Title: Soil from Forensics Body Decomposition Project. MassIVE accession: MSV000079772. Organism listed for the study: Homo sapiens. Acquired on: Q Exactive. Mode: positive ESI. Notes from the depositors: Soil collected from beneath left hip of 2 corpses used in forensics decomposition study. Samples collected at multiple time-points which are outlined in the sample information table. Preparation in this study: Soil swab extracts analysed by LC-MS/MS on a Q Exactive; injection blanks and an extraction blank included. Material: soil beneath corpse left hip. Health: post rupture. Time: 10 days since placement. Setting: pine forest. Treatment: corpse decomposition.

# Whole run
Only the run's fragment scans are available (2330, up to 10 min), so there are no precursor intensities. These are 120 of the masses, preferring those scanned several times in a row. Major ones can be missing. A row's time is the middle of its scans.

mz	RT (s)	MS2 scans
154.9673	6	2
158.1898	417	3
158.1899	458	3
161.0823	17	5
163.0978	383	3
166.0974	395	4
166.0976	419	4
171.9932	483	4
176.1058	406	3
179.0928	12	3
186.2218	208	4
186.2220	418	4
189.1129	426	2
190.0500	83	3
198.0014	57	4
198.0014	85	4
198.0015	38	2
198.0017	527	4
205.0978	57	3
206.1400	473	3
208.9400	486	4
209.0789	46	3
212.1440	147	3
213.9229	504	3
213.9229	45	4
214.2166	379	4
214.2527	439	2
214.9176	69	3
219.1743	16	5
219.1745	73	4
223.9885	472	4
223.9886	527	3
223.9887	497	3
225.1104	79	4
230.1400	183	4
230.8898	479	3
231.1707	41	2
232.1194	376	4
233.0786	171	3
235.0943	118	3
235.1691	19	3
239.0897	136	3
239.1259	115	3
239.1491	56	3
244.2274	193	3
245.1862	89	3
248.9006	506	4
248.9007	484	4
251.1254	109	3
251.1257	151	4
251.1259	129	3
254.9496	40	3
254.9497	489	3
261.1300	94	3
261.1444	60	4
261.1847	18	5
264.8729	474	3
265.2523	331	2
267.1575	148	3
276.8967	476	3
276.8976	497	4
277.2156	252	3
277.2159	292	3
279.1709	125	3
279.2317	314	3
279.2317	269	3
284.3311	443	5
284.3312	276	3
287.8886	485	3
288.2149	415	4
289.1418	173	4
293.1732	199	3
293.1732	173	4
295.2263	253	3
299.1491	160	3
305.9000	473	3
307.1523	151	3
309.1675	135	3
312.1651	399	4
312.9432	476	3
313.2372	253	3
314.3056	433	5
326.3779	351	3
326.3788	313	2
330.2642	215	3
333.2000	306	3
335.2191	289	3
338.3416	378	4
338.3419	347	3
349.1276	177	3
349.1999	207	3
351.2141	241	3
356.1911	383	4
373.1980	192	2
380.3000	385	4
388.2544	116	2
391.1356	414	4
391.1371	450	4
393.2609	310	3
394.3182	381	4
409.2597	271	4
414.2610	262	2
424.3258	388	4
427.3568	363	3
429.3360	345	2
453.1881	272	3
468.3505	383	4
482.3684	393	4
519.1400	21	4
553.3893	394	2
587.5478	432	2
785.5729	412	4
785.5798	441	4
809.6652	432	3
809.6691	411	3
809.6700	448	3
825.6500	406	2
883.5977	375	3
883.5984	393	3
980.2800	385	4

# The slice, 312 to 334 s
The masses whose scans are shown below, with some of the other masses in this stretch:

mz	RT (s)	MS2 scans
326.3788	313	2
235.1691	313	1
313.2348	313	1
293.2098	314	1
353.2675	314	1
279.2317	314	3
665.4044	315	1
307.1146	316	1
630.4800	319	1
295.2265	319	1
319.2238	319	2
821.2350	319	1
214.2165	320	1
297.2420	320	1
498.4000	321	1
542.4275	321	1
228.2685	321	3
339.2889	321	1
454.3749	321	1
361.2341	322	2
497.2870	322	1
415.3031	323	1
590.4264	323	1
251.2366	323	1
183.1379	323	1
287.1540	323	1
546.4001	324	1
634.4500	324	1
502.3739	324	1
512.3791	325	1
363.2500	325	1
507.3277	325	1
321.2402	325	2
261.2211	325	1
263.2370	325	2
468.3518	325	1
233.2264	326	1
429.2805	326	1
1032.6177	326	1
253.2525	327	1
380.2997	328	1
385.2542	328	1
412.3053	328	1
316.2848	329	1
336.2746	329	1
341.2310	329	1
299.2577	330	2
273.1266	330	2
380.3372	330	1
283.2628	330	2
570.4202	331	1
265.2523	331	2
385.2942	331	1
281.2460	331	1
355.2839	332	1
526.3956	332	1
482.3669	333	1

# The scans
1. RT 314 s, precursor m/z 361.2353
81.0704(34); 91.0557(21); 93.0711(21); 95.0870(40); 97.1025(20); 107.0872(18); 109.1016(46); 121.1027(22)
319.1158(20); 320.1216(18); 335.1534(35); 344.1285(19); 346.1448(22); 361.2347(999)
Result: Ion formula probably C20H34NaO4+. This scan alone may not settle the call.

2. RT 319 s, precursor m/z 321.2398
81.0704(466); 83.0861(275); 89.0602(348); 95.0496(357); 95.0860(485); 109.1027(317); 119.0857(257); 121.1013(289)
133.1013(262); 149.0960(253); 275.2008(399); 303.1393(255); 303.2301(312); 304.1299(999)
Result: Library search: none. Formula: undetermined. Mass differences fit H2O to 303.2301. By mass alone: 121.1013 C9H13+, 119.0857 C9H11+, 95.0860 C7H11+, 95.0496 C6H7O+, 89.0602 C4H9O2+, 83.0861 C6H11+, 81.0704 C6H9+. Often a marker: 89.0602 (polyethylene glycol unit); isomers are possible.

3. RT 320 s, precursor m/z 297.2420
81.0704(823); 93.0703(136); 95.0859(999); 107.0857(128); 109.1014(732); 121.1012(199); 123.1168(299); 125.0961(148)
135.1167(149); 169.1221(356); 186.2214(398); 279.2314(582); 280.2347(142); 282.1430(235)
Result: The ion is C18H33O3+.
Peaks:
  81.0704 C6H9+
  93.0703 C7H9+
  95.0859 C7H11+
  107.0857 C8H11+ loss of C10H22O3
  109.1014 C8H13+ loss of C10H20O3
  121.1012 C9H13+ loss of C9H20O3
  123.1168 C9H15+ loss of C9H18O3
  125.0961 C8H13O+ loss of C10H20O2
  135.1167 C10H15+ loss of C8H18O3
  169.1221 C10H17O2+ loss of C8H16O
  279.2314 C18H31O2+ loss of H2O

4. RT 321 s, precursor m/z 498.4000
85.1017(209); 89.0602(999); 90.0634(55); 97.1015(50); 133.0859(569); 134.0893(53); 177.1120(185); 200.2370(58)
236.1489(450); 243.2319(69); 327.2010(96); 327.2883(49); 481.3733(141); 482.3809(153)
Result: The ion is C25H56NO8+. Likely class: Organooxygen compounds.
Peaks:
  85.1017 C6H13+
  89.0602 C4H9O2+
  97.1015 C7H13+
  133.0859 C6H13O3+
  177.1120 C8H17O4+
  200.2370 C13H30N+
  236.1489 C10H22NO5+
  243.2319 C15H31O2+
  327.2010 C14H31O8+ loss of C11H25N
  481.3733 C25H53O8+ loss of NH3

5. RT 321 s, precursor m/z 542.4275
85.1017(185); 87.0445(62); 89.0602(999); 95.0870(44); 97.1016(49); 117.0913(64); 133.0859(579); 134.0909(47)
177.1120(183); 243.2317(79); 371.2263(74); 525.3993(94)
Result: Tentatively CCCCCCCCCCCOCCOCCOCCOCCOCCOCCOCCOCCO or a related isomer (C27H56O9, [M+NH4]+). Likely class: Organooxygen compounds.
Peaks:
  85.1017 C6H13+
  87.0445 C4H7O2+
  89.0602 C4H9O2+
  97.1016 C7H13+
  117.0913 C6H13O2+
  133.0859 C6H13O3+
  177.1120 C8H17O4+
  243.2317 C15H31O2+
  371.2263 C16H35O9+ loss of C11H25N
  525.3993 C27H57O9+ loss of NH3

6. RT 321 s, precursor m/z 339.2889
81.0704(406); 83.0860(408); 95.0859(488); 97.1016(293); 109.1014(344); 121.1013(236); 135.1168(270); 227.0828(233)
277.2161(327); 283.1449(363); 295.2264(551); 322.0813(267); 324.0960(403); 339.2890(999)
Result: The ion is C21H39O3+.
Peaks:
  81.0704 C6H9+
  83.0860 C6H11+
  95.0859 C7H11+
  97.1016 C7H13+
  109.1014 C8H13+
  121.1013 C9H13+
  135.1168 C10H15+
  277.2161 C18H29O2+
  295.2264 C18H31O3+ loss of C3H8
  339.2890 precursor

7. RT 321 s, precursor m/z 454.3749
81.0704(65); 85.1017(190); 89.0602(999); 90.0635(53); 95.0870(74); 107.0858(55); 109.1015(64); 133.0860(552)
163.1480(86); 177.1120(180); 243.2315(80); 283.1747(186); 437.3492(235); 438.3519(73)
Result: Tentatively CCCCCCCCCCCOCCOCCOCCOCCOCCOCCO or a related isomer (C23H48O7, [M+NH4]+). Likely class: Organooxygen compounds.
Peaks:
  81.0704 C6H9+
  85.1017 C6H13+
  89.0602 C4H9O2+
  107.0858 C8H11+
  109.1015 C8H13+
  133.0860 C6H13O3+
  163.1480 C12H19+
  177.1120 C8H17O4+
  243.2315 C15H31O2+
  283.1747 C12H27O7+ loss of C11H25N
  437.3492 C23H49O7+ loss of NH3

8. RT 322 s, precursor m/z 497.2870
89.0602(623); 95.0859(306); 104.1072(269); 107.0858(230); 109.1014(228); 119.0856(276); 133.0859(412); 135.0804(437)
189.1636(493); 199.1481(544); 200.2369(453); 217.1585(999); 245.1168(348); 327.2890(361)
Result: Ion formula probably C30H41O6+. The call may need more than this one scan.
Peaks:
  95.0859 C7H11+
  107.0858 C8H11+
  109.1014 C8H13+
  119.0856 C9H11+
  135.0804 C9H11O+
  189.1636 C14H21+
  199.1481 C15H19+
  217.1585 C15H21O+
  245.1168 C15H17O3+

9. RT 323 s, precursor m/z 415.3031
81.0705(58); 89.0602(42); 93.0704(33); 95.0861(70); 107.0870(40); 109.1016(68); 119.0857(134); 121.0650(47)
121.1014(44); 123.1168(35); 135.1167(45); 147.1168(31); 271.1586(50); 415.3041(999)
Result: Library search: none. Candidate ion formulas, none certain: C23H43O6+ 0.11. By mass alone: 147.1168 C11H15+, 135.1167 C10H15+, 123.1168 C9H15+, 121.1014 C9H13+, 119.0857 C9H11+, 109.1016 C8H13+, 95.0861 C7H11+, 93.0704 C7H9+, 89.0602 C4H9O2+, 81.0705 C6H9+. Often a marker: 89.0602 (polyethylene glycol unit); isomers are possible.

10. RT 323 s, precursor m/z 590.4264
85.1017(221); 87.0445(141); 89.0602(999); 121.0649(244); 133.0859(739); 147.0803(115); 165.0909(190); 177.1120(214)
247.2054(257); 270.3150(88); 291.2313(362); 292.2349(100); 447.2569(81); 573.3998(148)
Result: Tentatively CCCCCCCCCc1ccc(OCCOCCOCCOCCOCCOCCOCCOCCO)cc1 or a related isomer (C31H56O9, [M+NH4]+). Likely class: Phenol ethers.
Peaks:
  85.1017 C6H13+
  87.0445 C4H7O2+
  121.0649 C8H9O+
  147.0803 C10H11O+
  165.0909 C10H13O2+
  247.2054 C17H27O+
  270.3150 C18H40N+
  291.2313 C19H31O2+
  447.2569 C22H39O9+ loss of C9H21N
  573.3998 C31H57O9+ loss of NH3
Structure candidates for C31H56O9 [M+NH4]+, most likely first:
  CCCCCCCCCc1ccc(OCCOCCOCCOCCOCCOCCOCCOCCO)cc1 (0.30)
  CCCCCCC(C)(C)c1ccc(OCCOCCOCCOCCOCCOCCOCCOCCO)cc1 (0.20)
  other (0.50)

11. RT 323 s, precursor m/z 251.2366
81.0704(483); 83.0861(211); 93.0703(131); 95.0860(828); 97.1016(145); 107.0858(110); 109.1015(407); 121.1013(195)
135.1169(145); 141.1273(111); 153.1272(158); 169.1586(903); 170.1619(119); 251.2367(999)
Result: The ion is C17H31O+.
Peaks:
  81.0704 C6H9+ loss of C11H22O
  83.0861 C6H11+ loss of C11H20O
  93.0703 C7H9+ loss of C10H22O
  95.0860 C7H11+ loss of C10H20O
  97.1016 C7H13+ loss of C10H18O
  107.0858 C8H11+ loss of C9H20O
  109.1015 C8H13+ loss of C9H18O
  121.1013 C9H13+ loss of C8H18O
  135.1169 C10H15+ loss of C7H16O
  141.1273 C9H17O+ loss of C8H14
  153.1272 C10H17O+ loss of C7H14
  169.1586 C11H21O+ loss of C6H10
  251.2367 precursor

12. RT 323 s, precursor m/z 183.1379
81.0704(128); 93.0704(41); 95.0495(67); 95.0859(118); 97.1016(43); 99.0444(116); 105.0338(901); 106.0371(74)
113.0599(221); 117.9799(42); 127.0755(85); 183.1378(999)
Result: C11H19O2+; most likely C11H18O2 as [M+H]+. No structure assigned.

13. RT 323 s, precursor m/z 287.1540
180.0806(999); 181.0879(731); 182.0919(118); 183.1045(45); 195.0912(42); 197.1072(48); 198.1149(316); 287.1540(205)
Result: C20H19N2+; most likely C20H18N2 as [M+H]+. No structure assigned.
Peaks:
  180.0806 C13H10N+ loss of C7H9N
  181.0879 C13H11N+•
  195.0912 C13H11N2+ loss of C7H8
  197.1072 C13H13N2+ loss of C7H6
  198.1149 C13H14N2+•
  287.1540 precursor

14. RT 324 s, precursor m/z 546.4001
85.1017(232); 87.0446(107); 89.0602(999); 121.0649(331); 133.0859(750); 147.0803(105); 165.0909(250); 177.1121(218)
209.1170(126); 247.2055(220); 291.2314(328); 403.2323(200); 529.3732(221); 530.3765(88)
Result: Tentatively CCCCCCCCCc1ccc(OCCOCCOCCOCCOCCOCCOCCO)cc1 or a related isomer (C29H52O8, [M+NH4]+).
Peaks:
  85.1017 C6H13+
  87.0446 C4H7O2+
  121.0649 C8H9O+
  147.0803 C10H11O+
  165.0909 C10H13O2+
  209.1170 C12H17O3+
  247.2055 C17H27O+
  291.2314 C19H31O2+
  403.2323 C20H35O8+ loss of C9H21N
  529.3732 C29H53O8+ loss of NH3
Structure candidates for C29H52O8 [M+NH4]+, most likely first:
  CCCCCCCCCc1ccc(OCCOCCOCCOCCOCCOCCOCCO)cc1 (0.22)
  CCCCCCC(C)(C)c1ccc(OCCOCCOCCOCCOCCOCCOCCO)cc1 (0.18)
  other (0.60)

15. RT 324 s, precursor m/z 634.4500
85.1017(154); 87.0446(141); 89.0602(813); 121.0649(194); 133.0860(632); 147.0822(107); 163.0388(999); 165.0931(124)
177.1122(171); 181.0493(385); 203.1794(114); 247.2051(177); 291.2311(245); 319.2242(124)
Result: Likely Nonoxynol-9, CCCCCCCCCc1ccc(OCCOCCOCCOCCOCCOCCOCCOCCOCCO)cc1 (C33H60O10, [M+NH4]+).
Peaks:
  85.1017 C6H13+
  87.0446 C4H7O2+
  89.0602 C4H9O2+
  121.0649 C8H9O+
  133.0860 C6H13O3+
  163.0388 C9H7O3+
  177.1122 C8H17O4+
  181.0493 C9H9O4+
  203.1794 C15H23+
  247.2051 C17H27O+
  291.2311 C19H31O2+
Structure candidates for C33H60O10 [M+NH4]+, most likely first:
  Nonoxynol-9, CCCCCCCCCc1ccc(OCCOCCOCCOCCOCCOCCOCCOCCOCCO)cc1 (0.82)
  other (0.18)

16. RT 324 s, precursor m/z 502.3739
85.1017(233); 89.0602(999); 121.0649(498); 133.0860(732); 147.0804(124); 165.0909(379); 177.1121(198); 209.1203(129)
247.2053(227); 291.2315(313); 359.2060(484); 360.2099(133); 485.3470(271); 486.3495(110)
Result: C27H52NO7+; most likely C27H48O7 as [M+NH4]+. No structure assigned. Likely class: Benzene and substituted derivatives.
Peaks:
  85.1017 C6H13+
  121.0649 C8H9O+
  147.0804 C10H11O+
  165.0909 C10H13O2+
  209.1203 C15H15N+•
  247.2053 C17H27O+
  359.2060 C18H31O7+ loss of C9H21N
  485.3470 C27H49O7+ loss of NH3
Structure candidates for C27H48O7 [M+NH4]+, most likely first:
  CCCCCCC(C)(C)c1ccc(OCCOCCOCCOCCOCCOCCO)cc1 (0.21)
  CCCCCCCCCc1ccc(OCCOCCOCCOCCOCCOCCO)cc1 (0.14)
  other (0.65)

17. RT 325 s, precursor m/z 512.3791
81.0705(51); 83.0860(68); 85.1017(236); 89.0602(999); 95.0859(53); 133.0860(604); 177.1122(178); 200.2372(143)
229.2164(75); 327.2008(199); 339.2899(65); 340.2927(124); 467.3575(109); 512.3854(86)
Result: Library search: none. Candidate ion formulas, none certain: C25H54NO9+ 0.62. Top candidate: [M+NH4]+ of C25H50O9. Under C25H54NO9+: peaks explained: 467.3575 C24H51O8+, 327.2008 C14H31O8+, 229.2164 C14H29O2+, 200.2372 C13H30N+, 177.1122 C8H17O4+, 133.0860 C6H13O3+, 95.0859 C7H11+, 89.0602 C4H9O2+, 85.1017 C6H13+, 83.0860 C6H11+, 81.0705 C6H9+. Mass differences fit CH3NO to 467.3575.

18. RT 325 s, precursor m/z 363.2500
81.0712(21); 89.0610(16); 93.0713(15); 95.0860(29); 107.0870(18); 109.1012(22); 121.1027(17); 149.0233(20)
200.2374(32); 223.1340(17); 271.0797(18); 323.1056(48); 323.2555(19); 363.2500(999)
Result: The ion is C20H36NaO4+. This scan alone may not settle the call.

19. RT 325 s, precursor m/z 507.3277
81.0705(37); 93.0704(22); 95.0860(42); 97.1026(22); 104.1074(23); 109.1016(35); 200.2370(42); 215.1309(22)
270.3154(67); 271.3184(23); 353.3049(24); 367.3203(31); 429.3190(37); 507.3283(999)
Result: Elutes with scan 16, and together they fit one molecule, C27H48O7, as [M+NH4]+ there and [M+Na]+ here. The ion is then C27H48NaO7+.

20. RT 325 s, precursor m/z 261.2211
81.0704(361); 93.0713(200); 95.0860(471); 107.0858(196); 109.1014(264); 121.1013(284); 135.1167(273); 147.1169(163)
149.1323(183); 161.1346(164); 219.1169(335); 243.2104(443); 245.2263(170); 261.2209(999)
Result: The ion is C18H29O+. Likely class: Fatty Acyls.
Peaks:
  81.0704 C6H9+ loss of C12H20O
  95.0860 C7H11+ loss of C11H18O
  107.0858 C8H11+ loss of C10H18O
  109.1014 C8H13+ loss of C10H16O
  121.1013 C9H13+ loss of C9H16O
  135.1167 C10H15+ loss of C8H14O
  147.1169 C11H15+ loss of C7H14O
  149.1323 C11H17+ loss of C7H12O
  243.2104 C18H27+ loss of H2O
  261.2209 precursor

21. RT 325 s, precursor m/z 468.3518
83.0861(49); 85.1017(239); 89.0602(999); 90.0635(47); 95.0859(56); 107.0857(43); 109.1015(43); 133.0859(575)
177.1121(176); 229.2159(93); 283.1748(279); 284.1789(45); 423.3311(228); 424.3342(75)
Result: C23H50NO8+; most likely C23H46O8 as [M+NH4]+. No structure assigned.
Peaks:
  83.0861 C6H11+
  85.1017 C6H13+
  89.0602 C4H9O2+
  95.0859 C7H11+
  107.0857 C8H11+
  109.1015 C8H13+
  133.0859 C6H13O3+
  177.1121 C8H17O4+
  229.2159 C14H29O2+
  283.1748 C12H27O7+ loss of C11H23NO
  423.3311 C22H47O7+ loss of CH3NO

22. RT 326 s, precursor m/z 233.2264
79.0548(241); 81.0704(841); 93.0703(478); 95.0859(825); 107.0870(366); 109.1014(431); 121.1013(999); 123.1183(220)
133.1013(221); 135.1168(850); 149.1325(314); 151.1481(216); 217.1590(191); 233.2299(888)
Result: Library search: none. Candidate ion formulas, none certain: C17H29+ 0.72. Under C17H29+: fragments: 151.1481 C11H19+, 149.1325 C11H17+, 135.1168 C10H15+, 133.1013 C10H13+, 121.1013 C9H13+, 109.1014 C8H13+, 95.0859 C7H11+, 93.0703 C7H9+, 81.0704 C6H9+, 79.0548 C6H7+.

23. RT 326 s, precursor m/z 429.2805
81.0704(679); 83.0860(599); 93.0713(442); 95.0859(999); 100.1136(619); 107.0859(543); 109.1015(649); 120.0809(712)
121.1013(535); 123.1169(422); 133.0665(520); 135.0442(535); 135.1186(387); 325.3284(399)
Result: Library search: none. Formula: undetermined. By mass alone: 123.1169 C9H15+, 121.1013 C9H13+, 120.0809 C8H10N+, 109.1015 C8H13+, 107.0859 C8H11+, 95.0859 C7H11+, 83.0860 C6H11+, 81.0704 C6H9+. Often a marker: 120.0809 (phenylalanine immonium); isomers are possible.

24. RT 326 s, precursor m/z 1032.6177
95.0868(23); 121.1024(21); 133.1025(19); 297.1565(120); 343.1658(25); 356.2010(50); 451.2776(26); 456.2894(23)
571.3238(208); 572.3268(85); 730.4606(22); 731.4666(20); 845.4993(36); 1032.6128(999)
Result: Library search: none. Formula: undetermined. By mass alone: 133.1025 C10H13+, 121.1024 C9H13+.

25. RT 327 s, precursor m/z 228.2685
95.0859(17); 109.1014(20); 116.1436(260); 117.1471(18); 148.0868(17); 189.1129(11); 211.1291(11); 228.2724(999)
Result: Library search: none. Candidate ion formulas, none certain: C15H34N+ 0.76. By mass alone: 116.1436 C7H18N+.

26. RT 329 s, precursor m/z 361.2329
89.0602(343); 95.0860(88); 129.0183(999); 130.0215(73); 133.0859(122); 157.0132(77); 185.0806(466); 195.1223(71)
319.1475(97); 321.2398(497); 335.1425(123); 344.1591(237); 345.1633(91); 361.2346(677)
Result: Ion formula probably C20H34NaO4+. This scan alone may not settle the call.
Peaks:
  95.0860 C7H11+
  129.0183 C5H5O4+
  185.0806 C9H13O4+ loss of C11H21Na
  361.2346 precursor

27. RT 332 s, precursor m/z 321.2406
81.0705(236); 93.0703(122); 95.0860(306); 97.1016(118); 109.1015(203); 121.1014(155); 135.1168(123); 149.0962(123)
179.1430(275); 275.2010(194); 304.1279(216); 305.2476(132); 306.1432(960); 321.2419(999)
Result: Ion formula probably C18H34NaO3+.
Peaks:
  81.0705 C6H9+
  93.0703 C7H9+
  95.0860 C7H11+
  97.1016 C7H13+
  109.1015 C8H13+
  121.1014 C9H13+
  135.1168 C10H15+
  149.0962 C10H13O+
  179.1430 C12H19O+
  321.2419 precursor

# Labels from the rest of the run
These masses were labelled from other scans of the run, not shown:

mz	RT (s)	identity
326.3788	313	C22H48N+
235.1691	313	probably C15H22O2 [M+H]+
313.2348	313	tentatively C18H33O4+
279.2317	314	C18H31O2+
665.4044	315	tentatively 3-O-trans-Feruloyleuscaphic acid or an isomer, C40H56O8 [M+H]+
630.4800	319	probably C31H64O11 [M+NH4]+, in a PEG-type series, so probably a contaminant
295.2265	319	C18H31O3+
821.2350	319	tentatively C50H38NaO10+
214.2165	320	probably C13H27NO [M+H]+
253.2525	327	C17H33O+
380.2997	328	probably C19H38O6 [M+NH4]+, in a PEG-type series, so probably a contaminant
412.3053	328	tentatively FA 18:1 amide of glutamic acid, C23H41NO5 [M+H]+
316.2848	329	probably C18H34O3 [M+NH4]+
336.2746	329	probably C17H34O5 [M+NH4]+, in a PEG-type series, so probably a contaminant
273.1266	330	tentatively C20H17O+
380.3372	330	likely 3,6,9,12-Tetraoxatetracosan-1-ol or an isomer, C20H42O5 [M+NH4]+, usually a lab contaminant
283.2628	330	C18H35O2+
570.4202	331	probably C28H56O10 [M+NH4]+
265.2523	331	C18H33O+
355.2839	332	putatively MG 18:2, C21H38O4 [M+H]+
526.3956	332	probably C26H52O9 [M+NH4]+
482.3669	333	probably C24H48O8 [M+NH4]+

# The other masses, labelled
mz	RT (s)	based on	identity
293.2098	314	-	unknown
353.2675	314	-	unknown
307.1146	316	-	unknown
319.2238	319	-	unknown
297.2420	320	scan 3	C18H33O3+
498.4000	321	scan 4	C25H56NO8+, in a PEG-type series, so probably a contaminant
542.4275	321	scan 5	tentatively CCCCCCCCCCCOCCOCCOCCOCCOCCOCCOCCOCCO or an isomer, C27H56O9 [M+NH4]+, usually a lab contaminant
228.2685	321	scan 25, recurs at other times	unknown (perhaps background, or a peak's tail)
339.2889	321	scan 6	C21H39O3+
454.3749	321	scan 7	tentatively CCCCCCCCCCCOCCOCCOCCOCCOCCOCCO or an isomer, C23H48O7 [M+NH4]+, usually a lab contaminant
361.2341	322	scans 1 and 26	tentatively C20H34NaO4+
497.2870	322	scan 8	tentatively C30H41O6+
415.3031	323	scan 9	unknown
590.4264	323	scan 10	tentatively CCCCCCCCCc1ccc(OCCOCCOCCOCCOCCOCCOCCOCCO)cc1 or an isomer, C31H56O9 [M+NH4]+, usually a lab contaminant
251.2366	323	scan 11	C17H31O+
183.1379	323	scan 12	probably C11H18O2 [M+H]+
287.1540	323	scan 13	probably C20H18N2 [M+H]+
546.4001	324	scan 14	tentatively CCCCCCCCCc1ccc(OCCOCCOCCOCCOCCOCCOCCO)cc1 or an isomer, C29H52O8 [M+NH4]+, usually a lab contaminant
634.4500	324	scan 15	likely Nonoxynol-9, C33H60O10 [M+NH4]+, usually a lab contaminant
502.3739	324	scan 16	probably C27H48O7 [M+NH4]+
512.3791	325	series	likely a PEG-type polymer or detergent, one of a series with steps of C2H4O
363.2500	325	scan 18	probably C20H36NaO4+
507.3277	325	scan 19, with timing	probably [M+Na]+ of the molecule that gives 502.3739 (C27H48O7)
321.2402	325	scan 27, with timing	probably [M+Na]+ of the molecule that gives 316.2848 (C18H34O3)
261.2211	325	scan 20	C18H29O+
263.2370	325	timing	probably [M+H-2H2O]+ of the molecule that gives 316.2848 (C18H34O3)
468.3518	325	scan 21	probably C23H46O8 [M+NH4]+, in a PEG-type series, so probably a contaminant
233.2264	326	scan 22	unknown
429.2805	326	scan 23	unknown
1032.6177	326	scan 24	unknown
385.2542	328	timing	probably [M+Na]+ of the molecule that gives 380.2997 (C19H38O6), in a PEG-type series, so probably a contaminant
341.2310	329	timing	probably [M+Na]+ of the molecule that gives 336.2746 (C17H34O5), in a PEG-type series, so probably a contaminant
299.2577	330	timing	probably [M+H]+ of the molecule that gives 316.2848 (C18H34O3)
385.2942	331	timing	probably [M+Na]+ of the molecule that gives 380.3372 (likely 3,6,9,12-Tetraoxatetracosan-1-ol or an isomer), usually a lab contaminant
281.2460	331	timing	probably [M+H-H2O]+ of the molecule that gives 316.2848 (C18H34O3)

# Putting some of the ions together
- At 324 s, 2 masses probably come from one molecule, C27H48O7: 502.3739 [M+NH4]+ and 507.3277 [M+Na]+.
- At 328 s, 2 masses probably come from one molecule, C19H38O6, in a PEG-type series, so probably a contaminant: 380.2997 [M+NH4]+ and 385.2542 [M+Na]+.
- At 329 s, 5 masses probably come from one molecule, C18H34O3: 316.2848 [M+NH4]+, 299.2577 [M+H]+, 321.2402 [M+Na]+, 281.2460 [M+H-H2O]+ and 263.2370 [M+H-2H2O]+.
- At 329 s, 2 masses probably come from one molecule, C17H34O5, in a PEG-type series, so probably a contaminant: 336.2746 [M+NH4]+ and 341.2310 [M+Na]+.
- At 330 s, 2 masses probably come from one molecule, likely 3,6,9,12-Tetraoxatetracosan-1-ol or an isomer (C20H42O5), usually a lab contaminant: 380.3372 [M+NH4]+ and 385.2942 [M+Na]+.